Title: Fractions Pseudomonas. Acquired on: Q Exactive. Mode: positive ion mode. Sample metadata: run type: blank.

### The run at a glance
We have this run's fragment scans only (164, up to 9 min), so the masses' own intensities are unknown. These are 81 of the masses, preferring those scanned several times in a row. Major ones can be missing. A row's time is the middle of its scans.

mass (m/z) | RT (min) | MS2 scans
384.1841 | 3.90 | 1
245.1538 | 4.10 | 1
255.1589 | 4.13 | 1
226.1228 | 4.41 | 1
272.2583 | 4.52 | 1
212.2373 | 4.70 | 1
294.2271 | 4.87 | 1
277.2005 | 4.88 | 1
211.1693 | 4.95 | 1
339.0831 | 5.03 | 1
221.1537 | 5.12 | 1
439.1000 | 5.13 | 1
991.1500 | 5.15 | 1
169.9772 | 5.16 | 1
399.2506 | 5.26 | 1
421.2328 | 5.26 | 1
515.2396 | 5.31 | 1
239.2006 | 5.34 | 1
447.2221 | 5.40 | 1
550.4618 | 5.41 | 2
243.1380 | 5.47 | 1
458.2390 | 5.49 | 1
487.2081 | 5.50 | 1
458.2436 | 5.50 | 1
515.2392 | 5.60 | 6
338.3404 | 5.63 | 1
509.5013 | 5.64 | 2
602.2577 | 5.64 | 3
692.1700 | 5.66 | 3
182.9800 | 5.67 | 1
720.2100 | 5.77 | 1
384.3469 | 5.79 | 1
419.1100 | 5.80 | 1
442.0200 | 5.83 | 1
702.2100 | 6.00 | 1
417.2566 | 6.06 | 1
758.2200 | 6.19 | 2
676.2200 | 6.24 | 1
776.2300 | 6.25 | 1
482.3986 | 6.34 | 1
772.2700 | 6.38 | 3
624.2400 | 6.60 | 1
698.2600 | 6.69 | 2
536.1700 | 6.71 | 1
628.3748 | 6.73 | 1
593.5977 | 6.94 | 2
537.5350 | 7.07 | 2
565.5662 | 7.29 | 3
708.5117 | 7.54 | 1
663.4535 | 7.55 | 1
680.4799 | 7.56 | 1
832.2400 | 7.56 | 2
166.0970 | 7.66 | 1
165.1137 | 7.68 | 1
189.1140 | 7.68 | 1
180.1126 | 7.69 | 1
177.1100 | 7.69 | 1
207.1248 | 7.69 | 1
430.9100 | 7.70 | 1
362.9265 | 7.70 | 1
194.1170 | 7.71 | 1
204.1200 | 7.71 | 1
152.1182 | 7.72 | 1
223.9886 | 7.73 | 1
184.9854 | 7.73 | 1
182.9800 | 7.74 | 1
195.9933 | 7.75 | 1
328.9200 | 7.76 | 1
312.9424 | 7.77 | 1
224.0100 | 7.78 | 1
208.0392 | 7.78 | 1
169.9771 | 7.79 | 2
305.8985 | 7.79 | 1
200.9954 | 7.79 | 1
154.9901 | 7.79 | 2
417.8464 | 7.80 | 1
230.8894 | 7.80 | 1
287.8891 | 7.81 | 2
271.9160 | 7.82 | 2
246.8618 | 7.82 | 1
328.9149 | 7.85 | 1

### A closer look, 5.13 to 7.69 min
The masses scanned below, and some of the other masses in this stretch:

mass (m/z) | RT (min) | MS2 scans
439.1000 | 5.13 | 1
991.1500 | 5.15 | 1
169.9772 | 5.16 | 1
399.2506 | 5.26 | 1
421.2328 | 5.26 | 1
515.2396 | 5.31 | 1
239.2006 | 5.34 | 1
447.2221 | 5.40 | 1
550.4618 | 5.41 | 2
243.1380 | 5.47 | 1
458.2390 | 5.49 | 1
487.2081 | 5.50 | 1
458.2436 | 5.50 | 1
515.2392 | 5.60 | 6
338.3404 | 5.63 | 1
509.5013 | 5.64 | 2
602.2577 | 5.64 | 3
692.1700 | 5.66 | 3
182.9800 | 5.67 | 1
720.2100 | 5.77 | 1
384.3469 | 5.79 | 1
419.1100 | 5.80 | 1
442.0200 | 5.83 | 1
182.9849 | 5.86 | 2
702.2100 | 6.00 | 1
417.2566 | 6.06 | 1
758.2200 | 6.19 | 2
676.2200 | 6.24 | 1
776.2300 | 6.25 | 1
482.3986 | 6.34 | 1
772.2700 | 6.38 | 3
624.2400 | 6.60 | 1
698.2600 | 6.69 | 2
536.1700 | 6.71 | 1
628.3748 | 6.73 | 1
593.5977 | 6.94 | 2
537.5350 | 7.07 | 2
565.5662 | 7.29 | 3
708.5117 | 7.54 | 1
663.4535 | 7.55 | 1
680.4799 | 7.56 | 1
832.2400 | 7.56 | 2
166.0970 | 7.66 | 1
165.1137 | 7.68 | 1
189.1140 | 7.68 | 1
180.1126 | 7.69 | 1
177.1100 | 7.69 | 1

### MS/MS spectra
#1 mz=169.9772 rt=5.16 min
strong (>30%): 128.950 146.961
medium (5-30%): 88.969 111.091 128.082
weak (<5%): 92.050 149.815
Likely inorganic or metal-containing ion.

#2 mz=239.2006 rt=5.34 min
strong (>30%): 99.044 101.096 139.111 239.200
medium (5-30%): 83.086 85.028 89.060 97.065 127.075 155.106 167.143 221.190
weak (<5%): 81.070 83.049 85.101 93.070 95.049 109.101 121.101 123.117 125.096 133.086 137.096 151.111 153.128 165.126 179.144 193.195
The ion is C15H27O2+.
Peak assignments: m/z 81.070 C6H9+ | m/z 83.049 C5H7O+ | m/z 83.086 C6H11+ | m/z 85.028 C4H5O2+ | m/z 85.101 C6H13+ | m/z 93.070 C7H9+ | m/z 97.065 C6H9O+ | m/z 99.044 C5H7O2+ | m/z 101.096 C6H13O+ | m/z 109.101 C8H13+ | m/z 121.101 C9H13+ | m/z 123.117 C9H15+ | m/z 125.096 C8H13O+ | m/z 127.075 C7H11O2+ | m/z 139.111 C9H15O+ | m/z 151.111 C10H15O+ (C5H12O lost) | m/z 155.106 C9H15O2+ (C6H12 lost) | m/z 167.143 C11H19O+ (C4H8O lost) | m/z 193.195 C14H25+ (CH2O2 lost) | m/z 221.190 C15H25O+ (H2O lost) | m/z 239.200 precursor

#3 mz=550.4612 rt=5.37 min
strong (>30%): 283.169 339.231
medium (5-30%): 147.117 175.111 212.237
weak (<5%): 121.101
Ion formula probably C37H60NO2+.
Peak assignments: m/z 121.101 C9H13+ | m/z 147.117 C11H15+ | m/z 175.111 C12H15O+ | m/z 212.237 C14H30N+ | m/z 283.169 C19H23O2+ | m/z 339.231 C23H31O2+

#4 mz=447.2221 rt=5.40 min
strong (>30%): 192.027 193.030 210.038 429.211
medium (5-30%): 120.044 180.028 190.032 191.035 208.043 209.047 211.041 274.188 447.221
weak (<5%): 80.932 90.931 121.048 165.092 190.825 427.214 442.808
Precursor loses H2O to 429.211. Formula candidates: C20H32N4NaO6+, score 0.16.

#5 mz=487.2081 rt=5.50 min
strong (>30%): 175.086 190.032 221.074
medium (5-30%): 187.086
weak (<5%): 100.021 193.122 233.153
Formula candidates: C26H35N2O3S2+, score 0.28.

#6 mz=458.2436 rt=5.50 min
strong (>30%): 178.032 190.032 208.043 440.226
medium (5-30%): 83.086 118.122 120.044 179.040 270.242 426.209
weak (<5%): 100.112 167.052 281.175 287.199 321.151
Unknown.

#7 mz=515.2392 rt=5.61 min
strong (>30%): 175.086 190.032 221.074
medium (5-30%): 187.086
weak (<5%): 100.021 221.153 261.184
Formula candidates: C28H39N2O3S2+, score 0.09.

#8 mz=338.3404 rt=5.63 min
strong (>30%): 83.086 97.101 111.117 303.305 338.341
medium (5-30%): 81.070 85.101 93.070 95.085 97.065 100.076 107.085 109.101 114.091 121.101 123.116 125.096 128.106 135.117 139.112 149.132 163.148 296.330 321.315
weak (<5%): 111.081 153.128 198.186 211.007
C22H44NO+; most likely C22H43NO as [M+H]+. No structure assigned. Class: Fatty Acyls.
Peak assignments: m/z 81.070 C6H9+ | m/z 83.086 C6H11+ | m/z 85.101 C6H13+ | m/z 93.070 C7H9+ | m/z 95.085 C7H11+ | m/z 97.065 C6H9O+ | m/z 97.101 C7H13+ | m/z 100.076 C5H10NO+ | m/z 107.085 C8H11+ | m/z 109.101 C8H13+ | m/z 111.081 C7H11O+ | m/z 111.117 C8H15+ | m/z 114.091 C6H12NO+ | m/z 121.101 C9H13+ | m/z 123.116 C9H15+ | m/z 125.096 C8H13O+ | m/z 128.106 C7H14NO+ | m/z 135.117 C10H15+ | m/z 139.112 C9H15O+ | m/z 149.132 C11H17+ | m/z 153.128 C10H17O+ | m/z 163.148 C12H19+ | m/z 198.186 C12H24NO+ | m/z 296.330 C20H42N+ (C2H2O lost) | m/z 303.305 C22H39+ (H2O + NH3 lost) | m/z 321.315 C22H41O+ (NH3 lost) | m/z 338.341 precursor

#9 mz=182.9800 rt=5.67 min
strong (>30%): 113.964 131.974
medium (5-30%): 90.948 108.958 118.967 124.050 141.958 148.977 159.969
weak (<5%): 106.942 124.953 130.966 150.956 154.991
Likely inorganic or metal-containing ion.

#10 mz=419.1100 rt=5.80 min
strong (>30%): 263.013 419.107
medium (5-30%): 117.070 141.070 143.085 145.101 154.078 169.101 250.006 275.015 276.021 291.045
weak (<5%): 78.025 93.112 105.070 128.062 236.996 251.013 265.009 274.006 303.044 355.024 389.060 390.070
Formula candidates: C19H19N2O9+, score 0.10.

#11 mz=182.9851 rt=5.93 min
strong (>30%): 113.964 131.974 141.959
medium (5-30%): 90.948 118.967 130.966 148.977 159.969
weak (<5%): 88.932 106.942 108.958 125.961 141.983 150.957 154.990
Likely inorganic or metal-containing ion.

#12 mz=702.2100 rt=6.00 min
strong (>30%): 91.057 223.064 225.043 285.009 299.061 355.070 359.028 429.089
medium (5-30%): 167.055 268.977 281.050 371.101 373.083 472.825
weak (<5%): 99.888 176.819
Likely siloxane background ion.

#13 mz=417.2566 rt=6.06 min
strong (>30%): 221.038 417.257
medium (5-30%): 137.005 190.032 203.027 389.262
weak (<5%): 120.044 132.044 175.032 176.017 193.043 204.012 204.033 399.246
C24H37N2O2S+; most likely C24H36N2O2S as [M+H]+. No structure assigned.
Peak assignments: m/z 137.005 C7H5OS+ | m/z 175.032 C9H7N2S+ | m/z 190.032 C10H8NOS+ | m/z 203.027 C10H7N2OS+ | m/z 389.262 C23H37N2OS+ (CO lost) | m/z 399.246 C24H35N2OS+ (H2O lost) | m/z 417.257 precursor

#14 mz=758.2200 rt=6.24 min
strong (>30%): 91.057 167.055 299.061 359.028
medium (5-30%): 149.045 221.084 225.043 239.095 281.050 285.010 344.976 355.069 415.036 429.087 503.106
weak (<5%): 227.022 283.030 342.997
Likely siloxane background ion.

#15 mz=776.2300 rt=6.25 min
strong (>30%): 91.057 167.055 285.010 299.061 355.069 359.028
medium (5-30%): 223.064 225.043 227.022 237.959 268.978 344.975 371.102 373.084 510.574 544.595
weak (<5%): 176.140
Likely siloxane background ion.

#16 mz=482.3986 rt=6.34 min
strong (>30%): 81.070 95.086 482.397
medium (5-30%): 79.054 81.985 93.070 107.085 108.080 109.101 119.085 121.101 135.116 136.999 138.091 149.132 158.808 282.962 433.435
C32H52NO2+; most likely C32H51NO2 as [M+H]+. No structure assigned.
Peak assignments: m/z 79.054 C6H7+ | m/z 81.070 C6H9+ | m/z 93.070 C7H9+ | m/z 95.086 C7H11+ | m/z 107.085 C8H11+ | m/z 108.080 C7H10N+ | m/z 109.101 C8H13+ | m/z 119.085 C9H11+ | m/z 121.101 C9H13+ | m/z 135.116 C10H15+ | m/z 138.091 C8H12NO+ | m/z 149.132 C11H17+ | m/z 482.397 precursor

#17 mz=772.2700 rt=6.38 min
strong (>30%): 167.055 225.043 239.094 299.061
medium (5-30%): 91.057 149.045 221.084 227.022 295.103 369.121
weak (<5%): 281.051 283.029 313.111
Likely siloxane background ion.

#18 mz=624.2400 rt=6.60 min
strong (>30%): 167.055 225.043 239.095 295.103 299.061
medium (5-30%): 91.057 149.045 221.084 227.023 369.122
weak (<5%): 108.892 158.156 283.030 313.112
Likely siloxane background ion.

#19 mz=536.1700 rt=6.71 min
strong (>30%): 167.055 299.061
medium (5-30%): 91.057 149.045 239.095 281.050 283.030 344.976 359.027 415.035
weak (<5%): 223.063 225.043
Likely siloxane background ion.

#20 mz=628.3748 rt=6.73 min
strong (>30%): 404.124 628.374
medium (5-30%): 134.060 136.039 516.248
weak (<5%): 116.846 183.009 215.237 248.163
Putatively Bemotrizinol (C38H49N3O5, [M+H]+): CCCCC(CC)COc1ccc(-c2nc(-c3ccc(OC)cc3)nc(-c3ccc(OCC(CC)CCCC)cc3O)n2)c(O)c1. (Benzenoids > Phenol ethers).
Peak assignments: m/z 134.060 C8H8NO+ | m/z 136.039 C7H6NO2+ | m/z 248.163 C15H22NO2+ | m/z 404.124 C22H18N3O5+ | m/z 516.248 C30H34N3O5+ | m/z 628.374 precursor

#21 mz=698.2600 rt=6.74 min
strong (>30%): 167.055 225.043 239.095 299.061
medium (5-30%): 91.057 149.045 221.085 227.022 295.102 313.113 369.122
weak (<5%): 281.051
Likely siloxane background ion.

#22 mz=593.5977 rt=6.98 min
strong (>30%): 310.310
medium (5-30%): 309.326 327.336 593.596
Likely CCCCCCCCCCCCCCCCCC(=O)NCCNC(=O)CCCCCCCCCCCCCCCCC or a close isomer (C38H76N2O2, [M+H]+). Class: Fatty Acyls.
Peak assignments: m/z 309.326 C20H41N2+ | m/z 310.310 C20H40NO+ | m/z 327.336 C20H43N2O+ | m/z 593.596 precursor

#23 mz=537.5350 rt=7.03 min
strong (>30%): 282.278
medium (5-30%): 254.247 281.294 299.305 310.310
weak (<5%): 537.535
Tentatively N-[2-(hexadecanoylamino)ethyl]hexadecanamide, CCCCCCCCCCCCCCCC(=O)NCCNC(=O)CCCCCCCCCCCCCCC or a related isomer (C34H68N2O2, [M+H]+). Class: Fatty Acyls.
Peak assignments: m/z 254.247 C16H32NO+ | m/z 281.294 C18H37N2+ | m/z 282.278 C18H36NO+ | m/z 299.305 C18H39N2O+ | m/z 310.310 C20H40NO+ | m/z 537.535 precursor

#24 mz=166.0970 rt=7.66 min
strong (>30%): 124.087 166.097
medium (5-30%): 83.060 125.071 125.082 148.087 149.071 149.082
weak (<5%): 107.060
The ion is C8H12N3O+.
Peak assignments: m/z 83.060 C4H7N2+ (C4H5NO lost) | m/z 124.087 C6H10N3+ (C2H2O lost) | m/z 125.071 C6H9N2O+ (C2H3N lost) | m/z 148.087 C8H10N3+ (H2O lost) | m/z 149.071 C8H9N2O+ (NH3 lost) | m/z 166.097 precursor

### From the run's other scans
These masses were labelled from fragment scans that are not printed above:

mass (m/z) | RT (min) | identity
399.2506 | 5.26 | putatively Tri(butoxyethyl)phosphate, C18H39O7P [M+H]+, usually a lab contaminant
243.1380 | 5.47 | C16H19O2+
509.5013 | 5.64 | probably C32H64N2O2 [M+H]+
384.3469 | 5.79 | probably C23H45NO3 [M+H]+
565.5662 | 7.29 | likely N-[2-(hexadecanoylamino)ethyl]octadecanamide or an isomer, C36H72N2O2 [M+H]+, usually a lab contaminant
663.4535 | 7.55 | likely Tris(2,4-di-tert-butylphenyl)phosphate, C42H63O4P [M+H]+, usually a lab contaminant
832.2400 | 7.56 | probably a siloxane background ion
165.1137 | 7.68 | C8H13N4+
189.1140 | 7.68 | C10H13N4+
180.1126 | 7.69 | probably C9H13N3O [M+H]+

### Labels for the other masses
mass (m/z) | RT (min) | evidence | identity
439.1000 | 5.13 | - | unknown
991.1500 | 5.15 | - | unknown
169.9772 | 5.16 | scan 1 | probably an inorganic or metal-containing ion
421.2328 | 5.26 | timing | probably [M+Na]+ of the molecule that gives 399.2506 (putatively Tri(butoxyethyl)phosphate), usually a lab contaminant
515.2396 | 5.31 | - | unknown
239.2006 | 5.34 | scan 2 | C15H27O2+
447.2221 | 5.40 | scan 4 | unknown
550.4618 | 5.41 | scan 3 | tentatively C37H60NO2+
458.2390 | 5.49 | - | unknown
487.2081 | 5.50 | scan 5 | unknown
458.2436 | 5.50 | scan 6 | unknown
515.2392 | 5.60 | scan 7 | unknown
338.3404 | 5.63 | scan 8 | probably C22H43NO [M+H]+
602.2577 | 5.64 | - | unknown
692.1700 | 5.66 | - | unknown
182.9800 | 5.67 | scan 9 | probably an inorganic or metal-containing ion
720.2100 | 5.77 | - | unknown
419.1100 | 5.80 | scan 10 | unknown
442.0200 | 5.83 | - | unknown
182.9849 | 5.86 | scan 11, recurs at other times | probably an inorganic or metal-containing ion (perhaps background, or a peak's tail)
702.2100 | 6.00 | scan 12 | probably a siloxane background ion
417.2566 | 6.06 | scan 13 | probably C24H36N2O2S [M+H]+
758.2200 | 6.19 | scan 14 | probably a siloxane background ion
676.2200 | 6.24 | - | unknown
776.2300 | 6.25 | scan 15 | probably a siloxane background ion
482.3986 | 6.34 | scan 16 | probably C32H51NO2 [M+H]+
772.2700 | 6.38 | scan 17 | probably a siloxane background ion
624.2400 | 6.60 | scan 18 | probably a siloxane background ion
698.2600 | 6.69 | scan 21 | probably a siloxane background ion
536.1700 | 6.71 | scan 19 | probably a siloxane background ion
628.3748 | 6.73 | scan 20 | putatively Bemotrizinol, C38H49N3O5 [M+H]+, usually a lab contaminant
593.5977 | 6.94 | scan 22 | likely CCCCCCCCCCCCCCCCCC(=O)NCCNC(=O)CCCCCCCCCCCCCCCCC or an isomer, C38H76N2O2 [M+H]+, usually a lab contaminant
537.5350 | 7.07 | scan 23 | tentatively N-[2-(hexadecanoylamino)ethyl]hexadecanamide or an isomer, C34H68N2O2 [M+H]+, usually a lab contaminant
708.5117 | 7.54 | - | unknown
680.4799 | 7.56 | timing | probably [M+NH4]+ of the molecule that gives 663.4535 (likely Tris(2,4-di-tert-butylphenyl)phosphate), usually a lab contaminant
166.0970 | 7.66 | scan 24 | C8H12N3O+
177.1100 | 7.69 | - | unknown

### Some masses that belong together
- At 5.26 min, 2 masses probably come from one molecule, putatively Tri(butoxyethyl)phosphate (C18H39O7P), usually a lab contaminant: 399.2506 [M+H]+ and 421.2328 [M+Na]+.
- At 7.55 min, 2 masses probably come from one molecule, likely Tris(2,4-di-tert-butylphenyl)phosphate (C42H63O4P), usually a lab contaminant: 663.4535 [M+H]+ and 680.4799 [M+NH4]+.